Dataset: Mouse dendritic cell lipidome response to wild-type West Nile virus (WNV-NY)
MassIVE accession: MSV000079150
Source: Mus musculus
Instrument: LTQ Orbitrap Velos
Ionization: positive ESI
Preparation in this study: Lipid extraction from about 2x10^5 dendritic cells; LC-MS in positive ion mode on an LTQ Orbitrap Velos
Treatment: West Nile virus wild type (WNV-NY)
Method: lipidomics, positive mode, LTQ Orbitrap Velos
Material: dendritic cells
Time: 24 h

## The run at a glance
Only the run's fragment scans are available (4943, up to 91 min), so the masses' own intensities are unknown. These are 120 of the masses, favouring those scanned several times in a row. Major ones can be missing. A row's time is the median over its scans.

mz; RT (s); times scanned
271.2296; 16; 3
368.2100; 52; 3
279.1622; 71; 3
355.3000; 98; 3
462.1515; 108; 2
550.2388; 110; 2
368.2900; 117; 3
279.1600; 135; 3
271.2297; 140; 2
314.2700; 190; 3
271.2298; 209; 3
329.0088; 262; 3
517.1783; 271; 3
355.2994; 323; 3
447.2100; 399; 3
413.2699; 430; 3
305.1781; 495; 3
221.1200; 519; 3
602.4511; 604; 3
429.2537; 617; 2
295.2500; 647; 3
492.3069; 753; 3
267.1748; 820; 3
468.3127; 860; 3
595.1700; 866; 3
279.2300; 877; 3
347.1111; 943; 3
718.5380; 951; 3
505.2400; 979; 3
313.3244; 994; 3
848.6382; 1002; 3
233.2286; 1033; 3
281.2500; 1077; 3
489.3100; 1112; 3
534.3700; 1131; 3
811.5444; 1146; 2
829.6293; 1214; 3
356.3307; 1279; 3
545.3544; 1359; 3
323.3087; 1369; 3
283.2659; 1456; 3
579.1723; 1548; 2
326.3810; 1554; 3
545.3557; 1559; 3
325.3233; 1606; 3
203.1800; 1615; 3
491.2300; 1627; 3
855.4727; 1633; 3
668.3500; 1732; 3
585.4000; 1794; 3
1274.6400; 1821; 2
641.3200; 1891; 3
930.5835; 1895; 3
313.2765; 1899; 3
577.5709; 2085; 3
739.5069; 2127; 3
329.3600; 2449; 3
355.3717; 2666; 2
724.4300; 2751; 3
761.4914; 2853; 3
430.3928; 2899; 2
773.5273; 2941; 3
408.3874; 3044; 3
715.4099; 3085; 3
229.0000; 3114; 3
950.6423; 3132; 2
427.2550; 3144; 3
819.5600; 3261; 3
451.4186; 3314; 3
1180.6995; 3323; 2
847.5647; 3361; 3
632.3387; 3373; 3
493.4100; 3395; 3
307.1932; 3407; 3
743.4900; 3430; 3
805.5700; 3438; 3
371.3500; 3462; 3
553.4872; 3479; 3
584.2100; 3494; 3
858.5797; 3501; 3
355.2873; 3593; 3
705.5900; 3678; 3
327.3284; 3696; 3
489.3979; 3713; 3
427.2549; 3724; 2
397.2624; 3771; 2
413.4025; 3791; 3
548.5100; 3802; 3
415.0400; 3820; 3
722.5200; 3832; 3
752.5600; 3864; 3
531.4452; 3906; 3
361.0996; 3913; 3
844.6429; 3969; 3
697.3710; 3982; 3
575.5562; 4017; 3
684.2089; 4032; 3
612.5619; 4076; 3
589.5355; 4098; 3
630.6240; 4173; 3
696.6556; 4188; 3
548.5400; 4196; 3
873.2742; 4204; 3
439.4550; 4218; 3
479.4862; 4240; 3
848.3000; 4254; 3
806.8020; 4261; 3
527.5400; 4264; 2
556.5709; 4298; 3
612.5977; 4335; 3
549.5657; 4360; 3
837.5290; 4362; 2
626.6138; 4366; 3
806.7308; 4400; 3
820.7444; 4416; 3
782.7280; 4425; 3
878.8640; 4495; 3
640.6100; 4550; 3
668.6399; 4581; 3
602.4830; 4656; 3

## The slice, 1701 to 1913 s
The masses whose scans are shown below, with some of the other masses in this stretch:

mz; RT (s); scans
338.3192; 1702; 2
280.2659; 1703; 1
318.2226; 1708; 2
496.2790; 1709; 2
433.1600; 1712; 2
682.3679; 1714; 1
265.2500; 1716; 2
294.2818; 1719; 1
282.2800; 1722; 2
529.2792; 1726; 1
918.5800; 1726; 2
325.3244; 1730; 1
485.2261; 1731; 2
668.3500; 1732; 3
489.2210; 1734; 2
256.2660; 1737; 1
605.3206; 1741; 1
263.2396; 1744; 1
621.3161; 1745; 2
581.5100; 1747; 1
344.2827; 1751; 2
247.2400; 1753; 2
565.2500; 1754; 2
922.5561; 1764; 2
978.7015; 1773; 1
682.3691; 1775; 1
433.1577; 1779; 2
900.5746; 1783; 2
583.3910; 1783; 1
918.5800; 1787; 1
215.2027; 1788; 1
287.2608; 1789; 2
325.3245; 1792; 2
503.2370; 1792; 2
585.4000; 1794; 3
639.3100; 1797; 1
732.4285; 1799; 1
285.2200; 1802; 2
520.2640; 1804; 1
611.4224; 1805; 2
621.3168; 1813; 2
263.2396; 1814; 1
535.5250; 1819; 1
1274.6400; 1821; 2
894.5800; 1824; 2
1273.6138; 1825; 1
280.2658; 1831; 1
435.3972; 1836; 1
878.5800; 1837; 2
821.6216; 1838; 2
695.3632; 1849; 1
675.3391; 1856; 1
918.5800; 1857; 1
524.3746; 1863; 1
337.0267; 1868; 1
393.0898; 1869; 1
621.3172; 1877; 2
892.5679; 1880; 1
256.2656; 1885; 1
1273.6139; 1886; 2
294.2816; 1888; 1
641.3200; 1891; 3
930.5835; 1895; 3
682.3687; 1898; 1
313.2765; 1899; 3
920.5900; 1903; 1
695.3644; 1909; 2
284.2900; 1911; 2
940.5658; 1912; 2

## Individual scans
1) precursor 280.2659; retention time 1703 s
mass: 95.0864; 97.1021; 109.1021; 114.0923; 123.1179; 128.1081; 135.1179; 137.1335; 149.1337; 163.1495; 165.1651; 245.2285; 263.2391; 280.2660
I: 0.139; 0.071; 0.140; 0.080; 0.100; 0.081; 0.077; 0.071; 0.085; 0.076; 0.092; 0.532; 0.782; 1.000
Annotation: Tentatively the lipid FA 18:2 amide (C18H33NO, [M+H]+). Estimated probability 0.64.
Annotated peaks: 95.0864 C7H11+; 97.1021 C7H13+; 109.1021 C8H13+; 114.0923 C6H12NO+; 123.1179 C9H15+; 128.1081 C7H14NO+; 135.1179 C10H15+; 137.1335 C10H17+; 149.1337 C11H17+; 163.1495 C12H19+; 165.1651 C12H21+; 245.2285 C18H29+ (H2O + NH3 lost); 263.2391 C18H31O+ (NH3 lost); 280.2660 precursor

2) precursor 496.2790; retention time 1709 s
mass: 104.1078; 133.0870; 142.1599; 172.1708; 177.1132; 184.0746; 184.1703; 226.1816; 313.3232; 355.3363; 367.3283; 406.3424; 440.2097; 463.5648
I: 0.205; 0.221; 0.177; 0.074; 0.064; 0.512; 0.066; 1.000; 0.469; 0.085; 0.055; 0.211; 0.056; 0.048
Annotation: Fragments with one fitting formula: 172.1708 C10H22NO+, 142.1599 C9H20N+, 133.0870 C6H13O3+, 104.1078 C5H14NO+. Often a marker: 133.0870 (polyethylene glycol unit), 104.1078 (choline); isomers are possible. No confident formula. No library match.

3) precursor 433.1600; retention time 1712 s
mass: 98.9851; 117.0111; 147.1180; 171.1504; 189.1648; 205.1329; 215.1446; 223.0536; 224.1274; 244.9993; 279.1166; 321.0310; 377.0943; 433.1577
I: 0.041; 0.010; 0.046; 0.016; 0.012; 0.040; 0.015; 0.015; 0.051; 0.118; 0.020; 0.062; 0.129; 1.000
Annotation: Fragments with one fitting formula: 171.1504 C9H19N2O+, 147.1180 C11H15+. No confident formula. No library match.

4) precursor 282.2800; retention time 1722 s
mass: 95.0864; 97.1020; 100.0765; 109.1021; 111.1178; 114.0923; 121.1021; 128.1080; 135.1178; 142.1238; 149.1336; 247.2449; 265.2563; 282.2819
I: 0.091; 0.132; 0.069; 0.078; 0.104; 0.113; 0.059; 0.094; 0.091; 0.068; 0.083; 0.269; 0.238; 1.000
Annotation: Tentatively the lipid FA 18:1 amide (C18H35NO, [M+H]+). Estimated probability 0.53.
Annotated peaks: 95.0864 C7H11+; 97.1020 C7H13+; 100.0765 C5H10NO+; 109.1021 C8H13+; 111.1178 C8H15+; 114.0923 C6H12NO+; 121.1021 C9H13+; 128.1080 C7H14NO+; 135.1178 C10H15+; 142.1238 C8H16NO+; 149.1336 C11H17+; 247.2449 C18H31+ (H2O + NH3 lost); 282.2819 precursor

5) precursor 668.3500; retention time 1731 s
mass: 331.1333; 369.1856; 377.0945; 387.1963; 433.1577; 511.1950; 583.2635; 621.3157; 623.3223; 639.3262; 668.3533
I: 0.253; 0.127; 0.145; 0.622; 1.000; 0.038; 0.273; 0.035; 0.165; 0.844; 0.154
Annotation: Formula C36H42FN9O3 ([M+H]+), rings plus double bonds: 20. No structure assigned.
Annotated peaks: 583.2635 C31H32FN8O3+ (C5H11N lost); 639.3262 C35H40FN8O3+ (CH3N lost); 668.3533 precursor

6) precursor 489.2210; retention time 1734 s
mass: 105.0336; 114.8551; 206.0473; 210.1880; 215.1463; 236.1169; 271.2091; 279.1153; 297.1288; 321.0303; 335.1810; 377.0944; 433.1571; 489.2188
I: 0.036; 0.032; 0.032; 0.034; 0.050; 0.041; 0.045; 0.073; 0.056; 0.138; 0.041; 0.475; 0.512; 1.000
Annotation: Mass differences fit C4H8 to 433.1571. Formula candidates: C24H33N4O5S+ 0.14. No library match.

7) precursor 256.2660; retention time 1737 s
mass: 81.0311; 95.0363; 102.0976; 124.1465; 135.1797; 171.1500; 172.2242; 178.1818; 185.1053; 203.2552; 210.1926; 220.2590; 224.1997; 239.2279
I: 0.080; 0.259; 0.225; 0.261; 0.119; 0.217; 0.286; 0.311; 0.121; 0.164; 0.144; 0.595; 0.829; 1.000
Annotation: No confident formula. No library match.

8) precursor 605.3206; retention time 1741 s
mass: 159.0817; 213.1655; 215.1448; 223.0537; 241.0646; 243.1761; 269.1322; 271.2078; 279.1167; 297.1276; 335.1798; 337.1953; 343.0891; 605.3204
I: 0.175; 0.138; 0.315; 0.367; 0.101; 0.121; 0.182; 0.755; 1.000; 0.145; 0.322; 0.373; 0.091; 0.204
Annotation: Tentative: Bis (2,4-di-tert-butylphenyl) pentaerythritol diphosphite (C33H50O6P2, [M+H]+), CC(C)(C)c1ccc(OP2OCC3(CO2)COP(Oc2ccc(C(C)(C)C)cc2C(C)(C)C)OC3)c(C(C)(C)C)c1, or a close isomer.
Annotated peaks: 159.0817 C11H11O+; 213.1655 C16H21+; 215.1448 C15H19O+; 223.0537 C11H12O3P+; 243.1761 C17H23O+; 271.2078 C19H27O+; 279.1167 C15H20O3P+; 335.1798 C19H28O3P+; 605.3204 precursor

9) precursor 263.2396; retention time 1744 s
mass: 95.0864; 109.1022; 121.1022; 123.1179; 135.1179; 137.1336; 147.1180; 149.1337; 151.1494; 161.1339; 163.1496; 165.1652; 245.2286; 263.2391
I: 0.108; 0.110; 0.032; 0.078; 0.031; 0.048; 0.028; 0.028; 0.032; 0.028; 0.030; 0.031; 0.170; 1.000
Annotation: Ion formula C18H31O+; adduct and structure open. Estimated probability 1.00. Likely class: Fatty Acyls.
Annotated peaks: 95.0864 C7H11+; 109.1022 C8H13+; 121.1022 C9H13+; 123.1179 C9H15+; 135.1179 C10H15+; 137.1336 C10H17+; 147.1180 C11H15+; 149.1337 C11H17+; 151.1494 C11H19+; 161.1339 C12H17+; 163.1496 C12H19+; 165.1652 C12H21+ (C6H10O lost); 245.2286 C18H29+ (H2O lost); 263.2391 precursor

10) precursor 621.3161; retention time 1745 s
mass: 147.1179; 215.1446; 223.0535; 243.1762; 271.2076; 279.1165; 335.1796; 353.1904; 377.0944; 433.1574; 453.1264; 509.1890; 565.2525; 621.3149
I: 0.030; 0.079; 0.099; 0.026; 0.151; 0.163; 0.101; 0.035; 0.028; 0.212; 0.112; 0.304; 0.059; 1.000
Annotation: C33H51O7P2+; most likely C33H50O7P2 as [M+H]+. No structure assigned. Estimated probability 0.96. Likely class: Benzene and substituted derivatives.
Annotated peaks: 147.1179 C11H15+; 215.1446 C15H19O+; 223.0535 C11H12O3P+; 243.1762 C17H23O+; 271.2076 C19H27O+; 279.1165 C15H20O3P+; 335.1796 C19H28O3P+; 353.1904 C19H30O4P+; 377.0944 C15H23O7P2+; 433.1574 C19H31O7P2+; 453.1264 C21H27O7P2+; 509.1890 C25H35O7P2+; 565.2525 C29H43O7P2+ (C4H8 lost); 621.3149 precursor

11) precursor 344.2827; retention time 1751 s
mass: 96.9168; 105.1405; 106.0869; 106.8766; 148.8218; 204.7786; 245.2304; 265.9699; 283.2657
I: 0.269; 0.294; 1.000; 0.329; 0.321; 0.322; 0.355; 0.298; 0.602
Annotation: Tentative composition C19H38NO4+.

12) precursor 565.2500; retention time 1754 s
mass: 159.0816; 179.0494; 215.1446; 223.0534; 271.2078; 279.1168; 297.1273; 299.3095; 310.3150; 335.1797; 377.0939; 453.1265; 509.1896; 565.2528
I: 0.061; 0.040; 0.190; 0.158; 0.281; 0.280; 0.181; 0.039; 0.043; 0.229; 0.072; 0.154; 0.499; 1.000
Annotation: Tentative composition C29H43O7P2+. Estimated probability 0.58.
Annotated peaks: 159.0816 C11H11O+; 215.1446 C15H19O+; 223.0534 C11H12O3P+; 271.2078 C19H27O+; 279.1168 C15H20O3P+; 297.1273 C15H22O4P+; 335.1797 C19H28O3P+; 377.0939 C15H23O7P2+; 453.1265 C21H27O7P2+; 509.1896 C25H35O7P2+ (C4H8 lost); 565.2528 precursor

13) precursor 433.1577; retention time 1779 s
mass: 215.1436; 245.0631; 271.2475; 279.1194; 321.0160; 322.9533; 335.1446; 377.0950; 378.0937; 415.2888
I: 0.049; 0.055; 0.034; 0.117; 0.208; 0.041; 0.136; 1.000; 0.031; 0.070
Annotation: Mass differences fit C4H8 to 377.0950. Formula candidates: C20H25N4O5S+ 0.41. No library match.

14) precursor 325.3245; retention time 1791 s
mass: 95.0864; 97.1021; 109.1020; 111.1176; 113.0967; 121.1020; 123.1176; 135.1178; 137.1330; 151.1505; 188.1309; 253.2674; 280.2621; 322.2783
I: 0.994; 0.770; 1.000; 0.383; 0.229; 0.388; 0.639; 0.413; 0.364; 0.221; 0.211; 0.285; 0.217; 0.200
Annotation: Fragments with one fitting formula: 123.1176 C9H15+, 121.1020 C9H13+, 113.0967 C7H13O+, 111.1176 C8H15+, 109.1020 C8H13+, 97.1021 C7H13+, 95.0864 C7H11+. No confident formula. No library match.

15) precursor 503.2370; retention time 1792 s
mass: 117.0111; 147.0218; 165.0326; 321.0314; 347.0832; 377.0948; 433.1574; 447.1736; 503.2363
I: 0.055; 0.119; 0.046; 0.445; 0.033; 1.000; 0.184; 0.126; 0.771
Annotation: Mass differences fit C4H8 to 447.1736. Formula candidates: C24H41O7P2+ 0.67. Top candidate: [M+H]+ of C24H40O7P2. Assuming C24H41O7P2+: fragments: 447.1736 C20H33O7P2+, 433.1574 C19H31O7P2+, 377.0948 C15H23O7P2+, 321.0314 C11H15O7P2+, 165.0326 C5H10O4P+, 147.0218 C5H8O3P+. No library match.

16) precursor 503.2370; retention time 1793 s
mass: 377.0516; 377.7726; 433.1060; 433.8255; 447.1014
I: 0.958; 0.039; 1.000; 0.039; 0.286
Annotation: Tentative composition C25H35N4O5S+. Much of the strong signal is not assigned to this ion.

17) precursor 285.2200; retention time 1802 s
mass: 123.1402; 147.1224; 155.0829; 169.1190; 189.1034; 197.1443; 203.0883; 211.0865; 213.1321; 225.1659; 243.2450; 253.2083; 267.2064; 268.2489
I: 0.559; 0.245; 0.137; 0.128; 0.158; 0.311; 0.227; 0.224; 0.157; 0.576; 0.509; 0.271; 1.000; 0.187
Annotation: Tentative composition C15H29N2O3+. Much of the strong signal is not assigned to this ion.

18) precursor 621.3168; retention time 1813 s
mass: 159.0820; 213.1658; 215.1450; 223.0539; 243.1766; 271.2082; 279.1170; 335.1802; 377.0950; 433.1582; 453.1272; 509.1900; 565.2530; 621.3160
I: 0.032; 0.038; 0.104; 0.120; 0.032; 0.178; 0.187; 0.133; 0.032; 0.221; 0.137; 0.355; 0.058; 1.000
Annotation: C33H51O7P2+; most likely C33H50O7P2 as [M+H]+. No structure assigned. Estimated probability 0.96. Likely class: Benzene and substituted derivatives.
Annotated peaks: 159.0820 C11H11O+; 213.1658 C16H21+; 215.1450 C15H19O+; 223.0539 C11H12O3P+; 243.1766 C17H23O+; 271.2082 C19H27O+; 279.1170 C15H20O3P+; 335.1802 C19H28O3P+; 377.0950 C15H23O7P2+; 433.1582 C19H31O7P2+; 453.1272 C21H27O7P2+; 509.1900 C25H35O7P2+; 565.2530 C29H43O7P2+ (C4H8 lost); 621.3160 precursor

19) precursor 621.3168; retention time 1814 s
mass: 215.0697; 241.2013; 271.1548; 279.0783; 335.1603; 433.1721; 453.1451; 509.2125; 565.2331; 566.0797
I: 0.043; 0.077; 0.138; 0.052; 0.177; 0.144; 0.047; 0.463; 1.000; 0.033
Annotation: Ion formula C33H51O7P2+; adduct and structure open. This scan alone may not settle the call. Much of the strong signal is not assigned to this ion.

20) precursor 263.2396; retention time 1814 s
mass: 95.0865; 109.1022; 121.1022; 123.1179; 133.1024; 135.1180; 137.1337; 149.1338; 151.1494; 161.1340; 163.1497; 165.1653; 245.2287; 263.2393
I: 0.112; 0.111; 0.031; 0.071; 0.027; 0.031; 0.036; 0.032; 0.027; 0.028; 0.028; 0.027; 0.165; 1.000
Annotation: Ion formula C18H31O+; adduct and structure open. Estimated probability 1.00. Likely class: Fatty Acyls.
Annotated peaks: 95.0865 C7H11+; 109.1022 C8H13+; 121.1022 C9H13+; 123.1179 C9H15+; 133.1024 C10H13+; 135.1180 C10H15+; 137.1337 C10H17+; 149.1338 C11H17+; 151.1494 C11H19+; 161.1340 C12H17+; 163.1497 C12H19+; 165.1653 C12H21+ (C6H10O lost); 245.2287 C18H29+ (H2O lost); 263.2393 precursor

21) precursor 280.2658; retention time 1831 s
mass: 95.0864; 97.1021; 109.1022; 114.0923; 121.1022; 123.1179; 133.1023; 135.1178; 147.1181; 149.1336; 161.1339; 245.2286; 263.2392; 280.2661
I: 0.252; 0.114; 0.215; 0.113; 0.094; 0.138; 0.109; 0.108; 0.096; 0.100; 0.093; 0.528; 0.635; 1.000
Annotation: C18H34NO+; most likely C18H33NO as [M+H]+. No structure assigned. Estimated probability 0.87. Likely class: Fatty Acyls.
Annotated peaks: 95.0864 C7H11+; 97.1021 C7H13+; 109.1022 C8H13+; 114.0923 C6H12NO+; 121.1022 C9H13+; 123.1179 C9H15+; 133.1023 C10H13+; 135.1178 C10H15+; 147.1181 C11H15+; 149.1336 C11H17+; 245.2286 C18H29+ (H2O + NH3 lost); 263.2392 C18H31O+ (NH3 lost); 280.2661 precursor

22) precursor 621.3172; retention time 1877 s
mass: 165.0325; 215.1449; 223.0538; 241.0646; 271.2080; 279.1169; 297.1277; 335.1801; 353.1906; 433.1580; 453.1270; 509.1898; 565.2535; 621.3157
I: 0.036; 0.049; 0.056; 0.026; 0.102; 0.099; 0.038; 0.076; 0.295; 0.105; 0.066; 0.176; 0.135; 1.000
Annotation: C33H51O7P2+; most likely C33H50O7P2 as [M+H]+. No structure assigned. Estimated probability 0.84.
Annotated peaks: 165.0325 C5H10O4P+; 215.1449 C15H19O+; 223.0538 C11H12O3P+; 241.0646 C11H14O4P+; 271.2080 C19H27O+; 279.1169 C15H20O3P+; 297.1277 C15H22O4P+; 335.1801 C19H28O3P+; 353.1906 C19H30O4P+; 433.1580 C19H31O7P2+; 453.1270 C21H27O7P2+; 509.1898 C25H35O7P2+; 565.2535 C29H43O7P2+ (C4H8 lost); 621.3157 precursor
Chance of each structure for C33H50O7P2 [M+H]+: 0.08 CC(C)(C)c1ccc(OP2(=O)OCC3(CO2)COP(=O)(c2ccc(C(C)(C)C)cc2C(C)(C)C)OC3)c(C(C)(C)C)c1 (in silico); 0.08 CC(C)(C)c1ccc(OP2OCC3(CO2)COP(=O)(Oc2ccc(C(C)(C)C)cc2C(C)(C)C)OC3)c(C(C)(C)C)c1; 0.84 not listed

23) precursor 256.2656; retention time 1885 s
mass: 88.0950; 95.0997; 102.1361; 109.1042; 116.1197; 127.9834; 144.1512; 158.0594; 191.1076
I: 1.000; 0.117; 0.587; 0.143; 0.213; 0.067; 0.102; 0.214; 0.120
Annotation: Tentative composition C16H34NO+.

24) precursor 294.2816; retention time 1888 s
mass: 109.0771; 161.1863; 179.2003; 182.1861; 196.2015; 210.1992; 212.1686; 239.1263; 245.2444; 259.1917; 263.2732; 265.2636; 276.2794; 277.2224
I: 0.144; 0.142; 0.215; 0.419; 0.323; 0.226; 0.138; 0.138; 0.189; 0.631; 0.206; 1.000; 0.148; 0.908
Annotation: No confident formula. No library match.

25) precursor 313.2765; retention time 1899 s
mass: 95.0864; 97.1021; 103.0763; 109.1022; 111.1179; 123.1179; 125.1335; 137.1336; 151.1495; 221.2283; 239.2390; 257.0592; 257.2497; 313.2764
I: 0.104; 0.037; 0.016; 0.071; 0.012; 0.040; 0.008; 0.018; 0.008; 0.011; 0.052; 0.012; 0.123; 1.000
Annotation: Ion formula C19H37O3+; adduct and structure open. Estimated probability 1.00. Likely class: Glycerolipids.
Annotated peaks: 95.0864 C7H11+; 97.1021 C7H13+; 103.0763 C5H11O2+; 109.1022 C8H13+; 111.1179 C8H15+; 123.1179 C9H15+; 125.1335 C9H17+; 137.1336 C10H17+; 151.1495 C11H19+; 221.2283 C16H29+ (C3H8O3 lost); 239.2390 C16H31O+ (C3H6O2 lost); 257.2497 C16H33O2+ (C3H4O lost); 313.2764 precursor

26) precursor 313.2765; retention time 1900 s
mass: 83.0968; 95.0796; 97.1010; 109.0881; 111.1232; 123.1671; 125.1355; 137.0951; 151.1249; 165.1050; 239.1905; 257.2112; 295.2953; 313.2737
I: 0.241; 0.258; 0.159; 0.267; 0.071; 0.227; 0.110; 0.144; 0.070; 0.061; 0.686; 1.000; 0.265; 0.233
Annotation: Ion formula C19H37O3+; adduct and structure open. This scan alone may not settle the call. Much of the strong signal is not assigned to this ion.

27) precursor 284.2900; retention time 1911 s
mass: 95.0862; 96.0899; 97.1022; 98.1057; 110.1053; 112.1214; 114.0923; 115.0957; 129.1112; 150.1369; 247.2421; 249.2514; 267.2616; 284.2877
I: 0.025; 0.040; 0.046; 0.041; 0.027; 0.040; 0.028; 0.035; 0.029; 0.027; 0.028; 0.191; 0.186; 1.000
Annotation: Mass differences fit H2O + NH3 to 249.2514. No confident formula. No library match.

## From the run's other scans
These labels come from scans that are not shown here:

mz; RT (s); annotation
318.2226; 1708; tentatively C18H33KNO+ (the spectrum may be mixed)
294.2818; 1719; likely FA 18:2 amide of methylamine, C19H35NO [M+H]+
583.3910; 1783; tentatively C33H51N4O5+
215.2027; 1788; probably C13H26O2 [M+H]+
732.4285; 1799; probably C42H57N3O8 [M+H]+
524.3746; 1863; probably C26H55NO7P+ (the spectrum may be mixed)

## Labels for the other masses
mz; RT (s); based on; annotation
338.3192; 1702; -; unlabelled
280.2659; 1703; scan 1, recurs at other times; tentatively FA 18:2 amide, C18H33NO [M+H]+ (perhaps background, or a peak's tail)
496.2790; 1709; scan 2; unlabelled
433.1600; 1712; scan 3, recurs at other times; unlabelled (perhaps background, or a peak's tail)
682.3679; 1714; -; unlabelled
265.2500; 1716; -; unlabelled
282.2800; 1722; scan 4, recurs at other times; tentatively FA 18:1 amide, C18H35NO [M+H]+, usually a lab contaminant (perhaps background, or a peak's tail)
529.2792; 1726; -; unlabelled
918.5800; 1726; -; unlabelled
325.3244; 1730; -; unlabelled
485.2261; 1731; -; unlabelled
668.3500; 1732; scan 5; probably C36H42FN9O3 [M+H]+
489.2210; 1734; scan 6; unlabelled
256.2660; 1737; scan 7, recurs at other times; unlabelled (perhaps background, or a peak's tail)
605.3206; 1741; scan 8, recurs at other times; tentatively Bis (2,4-di-tert-butylphenyl) pentaerythritol diphosphite or an isomer, C33H50O6P2 [M+H]+, usually a lab contaminant (perhaps background, or a peak's tail)
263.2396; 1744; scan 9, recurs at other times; C18H31O+ (perhaps background, or a peak's tail)
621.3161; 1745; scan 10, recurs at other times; probably C33H50O7P2 [M+H]+ (perhaps background, or a peak's tail)
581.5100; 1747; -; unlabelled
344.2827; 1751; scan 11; tentatively C19H38NO4+
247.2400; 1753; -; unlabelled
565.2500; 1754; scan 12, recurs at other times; tentatively C29H43O7P2+ (perhaps background, or a peak's tail)
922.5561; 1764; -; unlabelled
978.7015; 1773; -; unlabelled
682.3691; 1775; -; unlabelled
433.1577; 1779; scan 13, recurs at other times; unlabelled (perhaps background, or a peak's tail)
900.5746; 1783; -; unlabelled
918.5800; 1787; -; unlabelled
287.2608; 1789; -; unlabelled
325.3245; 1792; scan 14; unlabelled
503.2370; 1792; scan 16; tentatively C25H35N4O5S+ (the spectrum may be mixed)
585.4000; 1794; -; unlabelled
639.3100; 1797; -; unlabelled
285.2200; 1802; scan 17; tentatively C15H29N2O3+ (the spectrum may be mixed)
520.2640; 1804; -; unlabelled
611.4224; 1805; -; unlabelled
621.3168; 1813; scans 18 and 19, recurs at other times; probably C33H50O7P2 [M+H]+ (perhaps background, or a peak's tail)
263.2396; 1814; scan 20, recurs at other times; C18H31O+ (perhaps background, or a peak's tail)
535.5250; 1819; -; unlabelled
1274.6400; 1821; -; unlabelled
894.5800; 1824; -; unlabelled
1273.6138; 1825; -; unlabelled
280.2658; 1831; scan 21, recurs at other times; probably C18H33NO [M+H]+ (perhaps background, or a peak's tail)
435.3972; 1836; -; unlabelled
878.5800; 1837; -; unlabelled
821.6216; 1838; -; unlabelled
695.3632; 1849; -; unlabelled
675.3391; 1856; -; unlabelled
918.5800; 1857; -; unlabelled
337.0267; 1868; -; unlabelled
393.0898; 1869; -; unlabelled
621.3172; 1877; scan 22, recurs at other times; probably C33H50O7P2 [M+H]+ (perhaps background, or a peak's tail)
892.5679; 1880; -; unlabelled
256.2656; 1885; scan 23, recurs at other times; tentatively C16H34NO+ (perhaps background, or a peak's tail)
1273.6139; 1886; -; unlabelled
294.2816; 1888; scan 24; unlabelled
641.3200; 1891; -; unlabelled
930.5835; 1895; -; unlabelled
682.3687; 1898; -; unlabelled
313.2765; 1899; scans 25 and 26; C19H37O3+
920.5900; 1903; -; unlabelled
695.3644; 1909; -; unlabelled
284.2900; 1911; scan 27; unlabelled
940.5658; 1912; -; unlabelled